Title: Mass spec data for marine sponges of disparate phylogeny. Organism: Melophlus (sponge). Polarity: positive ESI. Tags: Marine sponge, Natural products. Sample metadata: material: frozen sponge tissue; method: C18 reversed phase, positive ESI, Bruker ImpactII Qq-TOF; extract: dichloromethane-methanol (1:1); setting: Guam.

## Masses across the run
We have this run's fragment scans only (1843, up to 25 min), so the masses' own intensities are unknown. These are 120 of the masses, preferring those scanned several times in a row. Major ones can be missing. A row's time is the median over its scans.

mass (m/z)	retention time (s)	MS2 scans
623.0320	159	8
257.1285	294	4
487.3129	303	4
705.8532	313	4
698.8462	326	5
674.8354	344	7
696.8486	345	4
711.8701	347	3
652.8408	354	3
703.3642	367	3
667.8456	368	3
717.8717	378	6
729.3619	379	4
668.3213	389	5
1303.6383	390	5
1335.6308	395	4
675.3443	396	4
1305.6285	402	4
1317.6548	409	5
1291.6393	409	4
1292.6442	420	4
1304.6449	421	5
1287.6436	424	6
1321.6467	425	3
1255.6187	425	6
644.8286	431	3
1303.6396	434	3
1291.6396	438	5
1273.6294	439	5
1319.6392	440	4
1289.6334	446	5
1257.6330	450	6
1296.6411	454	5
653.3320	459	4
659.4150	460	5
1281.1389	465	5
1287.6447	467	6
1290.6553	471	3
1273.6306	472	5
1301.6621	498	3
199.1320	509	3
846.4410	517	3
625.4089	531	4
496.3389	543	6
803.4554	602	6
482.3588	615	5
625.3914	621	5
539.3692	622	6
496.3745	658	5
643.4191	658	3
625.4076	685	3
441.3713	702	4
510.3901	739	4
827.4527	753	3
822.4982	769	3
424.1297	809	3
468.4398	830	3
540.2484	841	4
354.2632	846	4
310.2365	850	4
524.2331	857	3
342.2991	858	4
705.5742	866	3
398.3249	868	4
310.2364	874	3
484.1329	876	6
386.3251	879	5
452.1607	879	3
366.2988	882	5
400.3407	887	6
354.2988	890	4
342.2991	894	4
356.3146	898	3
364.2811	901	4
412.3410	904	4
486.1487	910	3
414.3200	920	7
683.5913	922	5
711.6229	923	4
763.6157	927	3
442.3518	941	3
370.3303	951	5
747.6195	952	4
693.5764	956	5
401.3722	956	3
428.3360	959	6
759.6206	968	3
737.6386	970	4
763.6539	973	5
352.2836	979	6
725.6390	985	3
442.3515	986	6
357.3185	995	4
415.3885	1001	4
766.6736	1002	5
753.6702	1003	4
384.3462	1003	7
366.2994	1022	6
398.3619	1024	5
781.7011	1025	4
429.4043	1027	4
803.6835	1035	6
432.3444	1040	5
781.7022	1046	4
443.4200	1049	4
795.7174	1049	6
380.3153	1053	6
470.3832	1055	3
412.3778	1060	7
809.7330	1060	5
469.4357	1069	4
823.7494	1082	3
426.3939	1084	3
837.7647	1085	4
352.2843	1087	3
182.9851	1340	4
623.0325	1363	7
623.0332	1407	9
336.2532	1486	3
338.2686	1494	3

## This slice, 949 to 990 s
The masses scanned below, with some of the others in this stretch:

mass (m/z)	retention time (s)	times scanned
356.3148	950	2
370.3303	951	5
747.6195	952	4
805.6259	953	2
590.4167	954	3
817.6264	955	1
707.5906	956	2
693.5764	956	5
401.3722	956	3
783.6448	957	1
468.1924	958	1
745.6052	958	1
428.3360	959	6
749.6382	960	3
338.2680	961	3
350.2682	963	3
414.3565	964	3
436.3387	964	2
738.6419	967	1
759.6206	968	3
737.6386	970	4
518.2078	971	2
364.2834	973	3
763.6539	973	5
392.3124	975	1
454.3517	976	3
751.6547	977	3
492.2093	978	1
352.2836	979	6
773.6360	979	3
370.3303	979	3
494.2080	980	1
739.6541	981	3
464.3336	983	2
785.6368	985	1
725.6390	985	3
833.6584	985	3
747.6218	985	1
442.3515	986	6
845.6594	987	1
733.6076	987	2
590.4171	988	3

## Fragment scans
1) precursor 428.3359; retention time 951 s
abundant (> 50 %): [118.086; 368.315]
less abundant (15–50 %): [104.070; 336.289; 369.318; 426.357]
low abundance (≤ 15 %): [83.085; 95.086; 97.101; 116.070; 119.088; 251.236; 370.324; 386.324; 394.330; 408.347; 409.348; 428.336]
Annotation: Best ion formula, uncertain: C24H46NO5+. (p = 0.72).
Peak assignments:
- 428.336 C24H46NO5+ precursor
- 386.324 C22H44NO4+
- 368.315 C22H42NO3+
- 336.289 C21H38NO2+
- 251.236 C17H31O+
- 118.086 C5H12NO2+
- 104.070 C4H10NO2+
- 95.086 C7H11+

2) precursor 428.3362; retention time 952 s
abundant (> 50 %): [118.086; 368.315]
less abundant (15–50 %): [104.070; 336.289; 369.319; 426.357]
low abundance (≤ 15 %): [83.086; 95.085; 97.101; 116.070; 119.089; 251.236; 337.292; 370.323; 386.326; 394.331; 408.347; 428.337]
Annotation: Best ion formula, uncertain: C24H46NO5+. (p = 0.72).
Peak assignments:
- 428.337 C24H46NO5+ precursor
- 386.326 C22H44NO4+
- 368.315 C22H42NO3+
- 336.289 C21H38NO2+
- 251.236 C17H31O+
- 118.086 C5H12NO2+
- 116.070 C5H10NO2+
- 104.070 C4H10NO2+

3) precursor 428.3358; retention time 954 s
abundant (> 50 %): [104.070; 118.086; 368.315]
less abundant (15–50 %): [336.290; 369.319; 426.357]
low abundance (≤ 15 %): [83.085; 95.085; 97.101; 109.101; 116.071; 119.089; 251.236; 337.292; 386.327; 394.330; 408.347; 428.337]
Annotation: Best ion formula, uncertain: C24H46NO5+. (p = 0.72).
Peak assignments:
- 428.337 C24H46NO5+ precursor
- 386.327 C22H44NO4+
- 368.315 C22H42NO3+
- 336.290 C21H38NO2+
- 251.236 C17H31O+
- 118.086 C5H12NO2+
- 104.070 C4H10NO2+
- 97.101 C7H13+
- 95.085 C7H11+
- 83.085 C6H11+

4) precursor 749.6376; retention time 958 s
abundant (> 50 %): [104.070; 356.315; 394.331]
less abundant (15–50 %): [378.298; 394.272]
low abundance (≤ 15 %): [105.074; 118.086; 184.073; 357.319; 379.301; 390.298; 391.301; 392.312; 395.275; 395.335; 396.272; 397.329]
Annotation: Low-mass fragments fit 118.086 C5H12NO2+, 104.070 C4H10NO2+. No confident formula. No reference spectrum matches.

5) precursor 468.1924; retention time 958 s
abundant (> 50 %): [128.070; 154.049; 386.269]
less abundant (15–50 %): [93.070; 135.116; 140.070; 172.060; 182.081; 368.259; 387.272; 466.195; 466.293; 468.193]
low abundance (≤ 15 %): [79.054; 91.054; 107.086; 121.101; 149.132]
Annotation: Low-mass fragments fit 149.132 C11H17+, 140.070 C7H10NO2+, 135.116 C10H15+, 128.070 C6H10NO2+, 121.101 C9H13+, 107.086 C8H11+, 93.070 C7H9+, 91.054 C7H7+, 79.054 C6H7+. No confident formula. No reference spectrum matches.

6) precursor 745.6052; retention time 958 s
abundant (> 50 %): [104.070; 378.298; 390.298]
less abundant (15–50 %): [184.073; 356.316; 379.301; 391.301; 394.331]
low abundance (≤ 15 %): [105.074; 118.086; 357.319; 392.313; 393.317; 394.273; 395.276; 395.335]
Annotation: Low-mass fragments fit 118.086 C5H12NO2+, 104.070 C4H10NO2+. No confident formula. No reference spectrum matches.

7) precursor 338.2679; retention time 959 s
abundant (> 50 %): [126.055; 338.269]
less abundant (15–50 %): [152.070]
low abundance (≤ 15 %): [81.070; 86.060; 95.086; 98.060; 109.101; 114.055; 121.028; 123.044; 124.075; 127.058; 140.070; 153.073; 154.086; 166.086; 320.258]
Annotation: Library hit: C(CCCCCCC)CCCCCC(=O)c1c(O)c(C)n(C)c1O; C20H35NO3; [M+H]+. Branching and double-bond position are not determined by this spectrum.
Peak assignments:
- 338.269 C20H36NO3+ precursor
- 320.258 C20H34NO2+
- 166.086 C9H12NO2+
- 154.086 C8H12NO2+
- 152.070 C8H10NO2+
- 140.070 C7H10NO2+
- 126.055 C6H8NO2+
- 124.075 C7H10NO+
- 123.044 C7H7O2+
- 121.028 C7H5O2+
- 114.055 C5H8NO2+
- 109.101 C8H13+
- 98.060 C5H8NO+
- 95.086 C7H11+
- 86.060 C4H8NO+
- 81.070 C6H9+

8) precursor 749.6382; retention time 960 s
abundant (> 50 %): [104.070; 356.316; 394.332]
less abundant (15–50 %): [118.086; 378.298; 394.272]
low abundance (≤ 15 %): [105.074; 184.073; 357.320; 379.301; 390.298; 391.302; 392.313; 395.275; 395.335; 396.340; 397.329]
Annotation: Low-mass fragments fit 118.086 C5H12NO2+, 104.070 C4H10NO2+. No confident formula. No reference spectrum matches.

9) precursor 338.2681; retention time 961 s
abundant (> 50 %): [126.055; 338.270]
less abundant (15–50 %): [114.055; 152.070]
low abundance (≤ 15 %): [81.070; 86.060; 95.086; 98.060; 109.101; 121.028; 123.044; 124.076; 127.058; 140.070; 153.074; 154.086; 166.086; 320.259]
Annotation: C20H35NO3, [M+H]+, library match (level 2). SMILES CCCCCCCCCCCCCC(=O)c1c(O)c(C)n(C)c1O Branching and double-bond position are not determined by this spectrum.
Peak assignments:
- 338.270 C20H36NO3+ precursor
- 320.259 C20H34NO2+
- 166.086 C9H12NO2+
- 154.086 C8H12NO2+
- 152.070 C8H10NO2+
- 140.070 C7H10NO2+
- 126.055 C6H8NO2+
- 124.076 C7H10NO+
- 123.044 C7H7O2+
- 121.028 C7H5O2+
- 114.055 C5H8NO2+
- 109.101 C8H13+
- 98.060 C5H8NO+
- 95.086 C7H11+
- 86.060 C4H8NO+
- 81.070 C6H9+

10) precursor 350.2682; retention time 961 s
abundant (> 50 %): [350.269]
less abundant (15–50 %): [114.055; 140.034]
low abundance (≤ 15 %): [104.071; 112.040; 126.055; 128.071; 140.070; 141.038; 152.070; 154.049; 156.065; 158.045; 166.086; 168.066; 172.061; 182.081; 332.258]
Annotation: C21H36NO3+; most likely C21H35NO3 as [M+H]+. No structure assigned. (p = 0.79).
Peak assignments:
- 350.269 C21H36NO3+ precursor
- 332.258 C21H34NO2+
- 182.081 C9H12NO3+
- 168.066 C8H10NO3+
- 166.086 C9H12NO2+
- 156.065 C7H10NO3+
- 154.049 C7H8NO3+
- 152.070 C8H10NO2+
- 140.070 C7H10NO2+
- 140.034 C6H6NO3+
- 128.071 C6H10NO2+
- 126.055 C6H8NO2+
- 114.055 C5H8NO2+
- 112.040 C5H6NO2+
- 104.071 C4H10NO2+
Possible structures for C21H35NO3 [M+H]+ (probability):
- CCCCCCC=CCCCCCCCC(O)=C1C(=O)CN(C)C1=O (in silico) (0.10)
- not listed (0.90)

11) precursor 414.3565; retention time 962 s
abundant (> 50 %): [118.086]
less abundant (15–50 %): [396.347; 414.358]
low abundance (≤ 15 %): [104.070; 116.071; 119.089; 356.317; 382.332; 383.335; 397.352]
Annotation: The ion is C24H48NO4+. (p = 1.00). Likely class: Carboxylic acids and derivatives.
Peak assignments:
- 414.358 C24H48NO4+ precursor
- 396.347 C24H46NO3+
- 382.332 C23H44NO3+
- 118.086 C5H12NO2+
- 104.070 C4H10NO2+

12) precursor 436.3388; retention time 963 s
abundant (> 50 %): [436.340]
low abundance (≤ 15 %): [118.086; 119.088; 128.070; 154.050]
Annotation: C24H47NNaO4+; most likely C24H47NO4 as [M+Na]+. No structure assigned. (p = 0.83). Likely class: Carboxylic acids and derivatives. This ion alone may not settle the call.
Peak assignments:
- 436.340 C24H47NNaO4+ precursor
- 128.070 C6H10NO2+
- 118.086 C5H12NO2+

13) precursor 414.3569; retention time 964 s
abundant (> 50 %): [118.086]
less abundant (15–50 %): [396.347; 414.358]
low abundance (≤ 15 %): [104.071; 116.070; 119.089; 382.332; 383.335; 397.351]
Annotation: Comes out with scan 12, and together they fit one molecule, C24H47NO4, as [M+Na]+ there and [M+H]+ here. The ion is then C24H48NO4+.
Peak assignments:
- 414.358 C24H48NO4+ precursor
- 396.347 C24H46NO3+
- 382.332 C23H44NO3+
- 118.086 C5H12NO2+

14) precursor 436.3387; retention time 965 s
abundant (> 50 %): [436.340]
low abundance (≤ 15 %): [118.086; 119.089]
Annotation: C24H47NNaO4+; most likely C24H47NO4 as [M+Na]+. No structure assigned. (p = 0.83). Likely class: Carboxylic acids and derivatives. This ion alone may not settle the call.
Peak assignments:
- 436.340 C24H47NNaO4+ precursor
- 118.086 C5H12NO2+

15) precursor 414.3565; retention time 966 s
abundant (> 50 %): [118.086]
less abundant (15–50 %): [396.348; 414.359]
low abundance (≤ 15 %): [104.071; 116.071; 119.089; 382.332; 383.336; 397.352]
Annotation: Elutes with scan 12, and together they fit one molecule, C24H47NO4, as [M+Na]+ there and [M+H]+ here. The ion is then C24H48NO4+.
Peak assignments:
- 414.359 C24H48NO4+ precursor
- 396.348 C24H46NO3+
- 382.332 C23H44NO3+
- 118.086 C5H12NO2+

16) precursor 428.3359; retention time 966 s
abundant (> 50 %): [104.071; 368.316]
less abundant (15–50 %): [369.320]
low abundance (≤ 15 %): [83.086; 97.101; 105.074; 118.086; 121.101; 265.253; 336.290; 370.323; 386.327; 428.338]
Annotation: C24H46NO5+; most likely C24H45NO5 as [M+H]+. No structure assigned. (p = 0.70).
Peak assignments:
- 428.338 C24H46NO5+ precursor
- 386.327 C22H44NO4+
- 368.316 C22H42NO3+
- 336.290 C21H38NO2+
- 265.253 C18H33O+
- 104.071 C4H10NO2+

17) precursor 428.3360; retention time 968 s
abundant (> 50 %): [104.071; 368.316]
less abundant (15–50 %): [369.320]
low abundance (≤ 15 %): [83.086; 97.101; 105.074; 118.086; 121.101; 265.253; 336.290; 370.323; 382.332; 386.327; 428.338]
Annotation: C24H46NO5+; most likely C24H45NO5 as [M+H]+. No structure assigned. (p = 0.70).
Peak assignments:
- 428.338 C24H46NO5+ precursor
- 386.327 C22H44NO4+
- 368.316 C22H42NO3+
- 336.290 C21H38NO2+
- 265.253 C18H33O+
- 104.071 C4H10NO2+

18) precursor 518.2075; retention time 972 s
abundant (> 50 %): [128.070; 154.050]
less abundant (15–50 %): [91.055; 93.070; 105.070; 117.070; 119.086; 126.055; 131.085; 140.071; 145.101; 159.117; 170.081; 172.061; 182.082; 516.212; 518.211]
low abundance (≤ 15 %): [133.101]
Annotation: Low-mass fragments fit 170.081 C8H12NO3+, 159.117 C12H15+, 154.050 C7H8NO3+, 145.101 C11H13+, 140.071 C7H10NO2+, 133.101 C10H13+, 131.085 C10H11+, 128.070 C6H10NO2+, 126.055 C6H8NO2+, 119.086 C9H11+, 117.070 C9H9+, 105.070 C8H9+, 93.070 C7H9+, 91.055 C7H7+. Possible markers: 91.055 (benzyl or tropylium). Formula candidates: C30H33NO5P+ 0.15. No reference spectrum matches.

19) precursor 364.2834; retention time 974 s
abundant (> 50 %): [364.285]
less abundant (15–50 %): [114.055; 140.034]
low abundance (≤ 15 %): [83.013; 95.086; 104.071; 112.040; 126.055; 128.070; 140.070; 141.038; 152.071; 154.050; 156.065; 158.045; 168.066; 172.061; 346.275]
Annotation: C22H38NO3+; most likely C22H37NO3 as [M+H]+. No structure assigned. (p = 0.82).
Peak assignments:
- 364.285 C22H38NO3+ precursor
- 168.066 C8H10NO3+
- 156.065 C7H10NO3+
- 154.050 C7H8NO3+
- 152.071 C8H10NO2+
- 140.070 C7H10NO2+
- 140.034 C6H6NO3+
- 128.070 C6H10NO2+
- 126.055 C6H8NO2+
- 114.055 C5H8NO2+
- 112.040 C5H6NO2+
- 104.071 C4H10NO2+

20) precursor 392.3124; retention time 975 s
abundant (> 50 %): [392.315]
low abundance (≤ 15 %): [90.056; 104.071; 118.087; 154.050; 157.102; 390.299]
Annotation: C22H43NNaO3+; most likely C22H43NO3 as [M+Na]+. No structure assigned. This ion alone may not settle the call. (p = 0.92).
Peak assignments:
- 392.315 C22H43NNaO3+ precursor
- 157.102 C12H13+
- 118.087 C5H12NO2+
- 104.071 C4H10NO2+
- 90.056 C3H8NO2+

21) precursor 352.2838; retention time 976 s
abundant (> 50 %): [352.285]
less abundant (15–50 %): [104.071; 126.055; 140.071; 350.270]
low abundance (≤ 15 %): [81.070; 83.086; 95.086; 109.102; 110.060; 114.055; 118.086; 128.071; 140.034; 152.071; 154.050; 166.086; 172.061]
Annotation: C21H38NO3+; most likely C21H37NO3 as [M+H]+. No structure assigned. (p = 0.84).
Peak assignments:
- 352.285 C21H38NO3+ precursor
- 166.086 C9H12NO2+
- 154.050 C7H8NO3+
- 152.071 C8H10NO2+
- 140.071 C7H10NO2+
- 140.034 C6H6NO3+
- 128.071 C6H10NO2+
- 126.055 C6H8NO2+
- 118.086 C5H12NO2+
- 114.055 C5H8NO2+
- 110.060 C6H8NO+
- 109.102 C8H13+
- 104.071 C4H10NO2+
- 95.086 C7H11+
- 83.086 C6H11+
- 81.070 C6H9+

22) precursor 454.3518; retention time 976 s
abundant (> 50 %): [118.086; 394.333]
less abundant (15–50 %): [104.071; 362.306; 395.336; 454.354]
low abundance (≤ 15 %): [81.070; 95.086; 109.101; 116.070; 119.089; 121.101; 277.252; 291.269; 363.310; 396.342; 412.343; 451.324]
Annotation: C26H48NO5+; most likely C26H47NO5 as [M+H]+. No structure assigned. (p = 0.74).
Peak assignments:
- 454.354 C26H48NO5+ precursor
- 362.306 C23H40NO2+
- 277.252 C19H33O+
- 118.086 C5H12NO2+
- 116.070 C5H10NO2+
- 109.101 C8H13+
- 104.071 C4H10NO2+
- 95.086 C7H11+
- 81.070 C6H9+

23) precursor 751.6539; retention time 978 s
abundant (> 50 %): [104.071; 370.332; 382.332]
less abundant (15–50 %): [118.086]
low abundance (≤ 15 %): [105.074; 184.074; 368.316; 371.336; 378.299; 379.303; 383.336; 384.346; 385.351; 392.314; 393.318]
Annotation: Low-mass fragments fit 118.086 C5H12NO2+, 104.071 C4H10NO2+. No confident formula. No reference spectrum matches.

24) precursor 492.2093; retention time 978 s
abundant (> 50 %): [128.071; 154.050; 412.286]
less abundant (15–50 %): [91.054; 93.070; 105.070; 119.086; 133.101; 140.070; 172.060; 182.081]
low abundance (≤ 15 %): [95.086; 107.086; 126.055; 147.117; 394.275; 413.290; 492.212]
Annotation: Low-mass fragments fit 154.050 C7H8NO3+, 147.117 C11H15+, 140.070 C7H10NO2+, 133.101 C10H13+, 128.071 C6H10NO2+, 126.055 C6H8NO2+, 119.086 C9H11+, 107.086 C8H11+, 105.070 C8H9+, 95.086 C7H11+, 93.070 C7H9+, 91.054 C7H7+. Possible markers: 91.054 (benzyl or tropylium). No confident formula. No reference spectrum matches.

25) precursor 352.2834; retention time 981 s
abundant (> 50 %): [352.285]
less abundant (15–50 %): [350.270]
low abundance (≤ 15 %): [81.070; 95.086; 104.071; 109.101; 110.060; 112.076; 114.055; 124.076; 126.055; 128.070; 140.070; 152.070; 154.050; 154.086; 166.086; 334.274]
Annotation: Level 3: related to the [M+H]+ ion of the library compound, CCCCCCCCCCCCCCCC(=O)c1c(O)c(C)n(C)c1O, with -CH2 (-14.0157 Da). 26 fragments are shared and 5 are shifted. Likely C21H37NO3, observed as [M+H]+. Suggests one CH2 fewer (demethylated form or lower homolog). The link is tentative.
Peak assignments:
- 352.285 C21H38NO3+ precursor
- 334.274 C21H36NO2+
- 166.086 C9H12NO2+
- 154.086 C8H12NO2+
- 152.070 C8H10NO2+
- 140.070 C7H10NO2+
- 128.070 C6H10NO2+
- 126.055 C6H8NO2+
- 124.076 C7H10NO+
- 114.055 C5H8NO2+
- 112.076 C6H10NO+
- 110.060 C6H8NO+
- 109.101 C8H13+
- 95.086 C7H11+
- 81.070 C6H9+

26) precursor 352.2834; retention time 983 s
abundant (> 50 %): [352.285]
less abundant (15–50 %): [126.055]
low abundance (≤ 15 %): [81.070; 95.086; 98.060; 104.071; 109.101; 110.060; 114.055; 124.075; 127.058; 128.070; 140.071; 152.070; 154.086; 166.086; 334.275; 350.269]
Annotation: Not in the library, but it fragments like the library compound (CCCCCCCCCCCCCCCC(=O)c1c(O)c(C)n(C)c1O) offset by -14.0157 = -CH2. 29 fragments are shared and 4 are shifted. So [M+H]+ of C21H37NO3. Most simply one CH2 fewer (demethylated form or lower homolog), position undetermined.
Peak assignments:
- 352.285 C21H38NO3+ precursor
- 334.275 C21H36NO2+
- 166.086 C9H12NO2+
- 154.086 C8H12NO2+
- 152.070 C8H10NO2+
- 140.071 C7H10NO2+
- 128.070 C6H10NO2+
- 126.055 C6H8NO2+
- 124.075 C7H10NO+
- 114.055 C5H8NO2+
- 110.060 C6H8NO+
- 109.101 C8H13+
- 98.060 C5H8NO+
- 95.086 C7H11+
- 81.070 C6H9+

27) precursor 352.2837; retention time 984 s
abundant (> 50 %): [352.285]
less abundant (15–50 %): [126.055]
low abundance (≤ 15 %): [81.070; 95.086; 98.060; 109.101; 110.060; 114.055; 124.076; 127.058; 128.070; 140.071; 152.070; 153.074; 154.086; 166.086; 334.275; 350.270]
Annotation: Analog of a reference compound (CCCCCCCCCCCCCC(=O)c1c(O)c(C)n(C)c1O); mass difference +14.0157, +CH2. 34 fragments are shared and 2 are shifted. Likely C21H37NO3, observed as [M+H]+. Likely change: one more CH2 (methylated form or homolog).
Peak assignments:
- 352.285 C21H38NO3+ precursor
- 334.275 C21H36NO2+
- 166.086 C9H12NO2+
- 154.086 C8H12NO2+
- 152.070 C8H10NO2+
- 140.071 C7H10NO2+
- 128.070 C6H10NO2+
- 126.055 C6H8NO2+
- 124.076 C7H10NO+
- 114.055 C5H8NO2+
- 110.060 C6H8NO+
- 109.101 C8H13+
- 98.060 C5H8NO+
- 95.086 C7H11+
- 81.070 C6H9+

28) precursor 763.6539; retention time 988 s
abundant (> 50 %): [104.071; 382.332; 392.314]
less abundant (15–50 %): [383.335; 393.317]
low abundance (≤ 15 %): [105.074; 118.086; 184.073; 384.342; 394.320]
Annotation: Best ion formula, uncertain: C46H87N2O6+. This ion alone may not settle the call. (p = 0.51).
Peak assignments:
- 392.314 C24H42NO3+
- 382.332 C23H44NO3+
- 104.071 C4H10NO2+

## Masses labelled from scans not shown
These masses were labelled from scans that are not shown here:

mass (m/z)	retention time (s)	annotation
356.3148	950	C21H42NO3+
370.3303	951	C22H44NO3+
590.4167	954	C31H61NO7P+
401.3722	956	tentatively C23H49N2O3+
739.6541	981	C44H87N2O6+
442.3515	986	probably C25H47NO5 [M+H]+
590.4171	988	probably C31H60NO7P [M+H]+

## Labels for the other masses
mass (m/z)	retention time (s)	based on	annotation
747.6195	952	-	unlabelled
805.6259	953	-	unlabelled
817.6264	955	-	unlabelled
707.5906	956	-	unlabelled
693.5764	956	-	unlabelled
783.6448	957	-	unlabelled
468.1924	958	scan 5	unlabelled
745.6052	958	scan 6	unlabelled
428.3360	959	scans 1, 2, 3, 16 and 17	probably C24H45NO5 [M+H]+
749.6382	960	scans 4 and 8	unlabelled
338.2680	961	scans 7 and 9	putatively CCCCCCCCCCCCCC(=O)c1c(O)c(C)n(C)c1O or an isomer, C20H35NO3 [M+H]+
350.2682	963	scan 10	probably C21H35NO3 [M+H]+
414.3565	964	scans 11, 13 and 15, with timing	probably [M+H]+ of the molecule that gives 436.3387 (C24H47NO4)
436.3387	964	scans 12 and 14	probably C24H47NO4 [M+Na]+
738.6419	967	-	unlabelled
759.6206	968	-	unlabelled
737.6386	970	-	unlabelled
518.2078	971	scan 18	unlabelled
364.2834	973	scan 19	probably C22H37NO3 [M+H]+
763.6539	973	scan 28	tentatively C46H87N2O6+
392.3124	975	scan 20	probably C22H43NO3 [M+Na]+
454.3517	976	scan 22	probably C26H47NO5 [M+H]+
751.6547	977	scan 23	unlabelled
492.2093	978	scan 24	unlabelled
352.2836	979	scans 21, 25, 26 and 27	probably C21H37NO3 [M+H]+
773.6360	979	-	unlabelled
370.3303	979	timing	probably [M+H]+ of the molecule that gives 392.3124 (C22H43NO3)
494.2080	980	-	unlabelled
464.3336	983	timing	probably [M+Na]+ of the molecule that gives 442.3515 (C25H47NO5)
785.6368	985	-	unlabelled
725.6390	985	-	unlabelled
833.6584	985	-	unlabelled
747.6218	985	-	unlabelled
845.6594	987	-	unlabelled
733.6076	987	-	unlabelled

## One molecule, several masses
- At 964 s, 2 masses probably come from one molecule, C24H47NO4: 436.3387 [M+Na]+ and 414.3565 [M+H]+.
- At 975 s, 2 masses probably come from one molecule, C22H43NO3: 392.3124 [M+Na]+ and 370.3303 [M+H]+.
- At 986 s, 2 masses probably come from one molecule, C25H47NO5: 442.3515 [M+H]+ and 464.3336 [M+Na]+.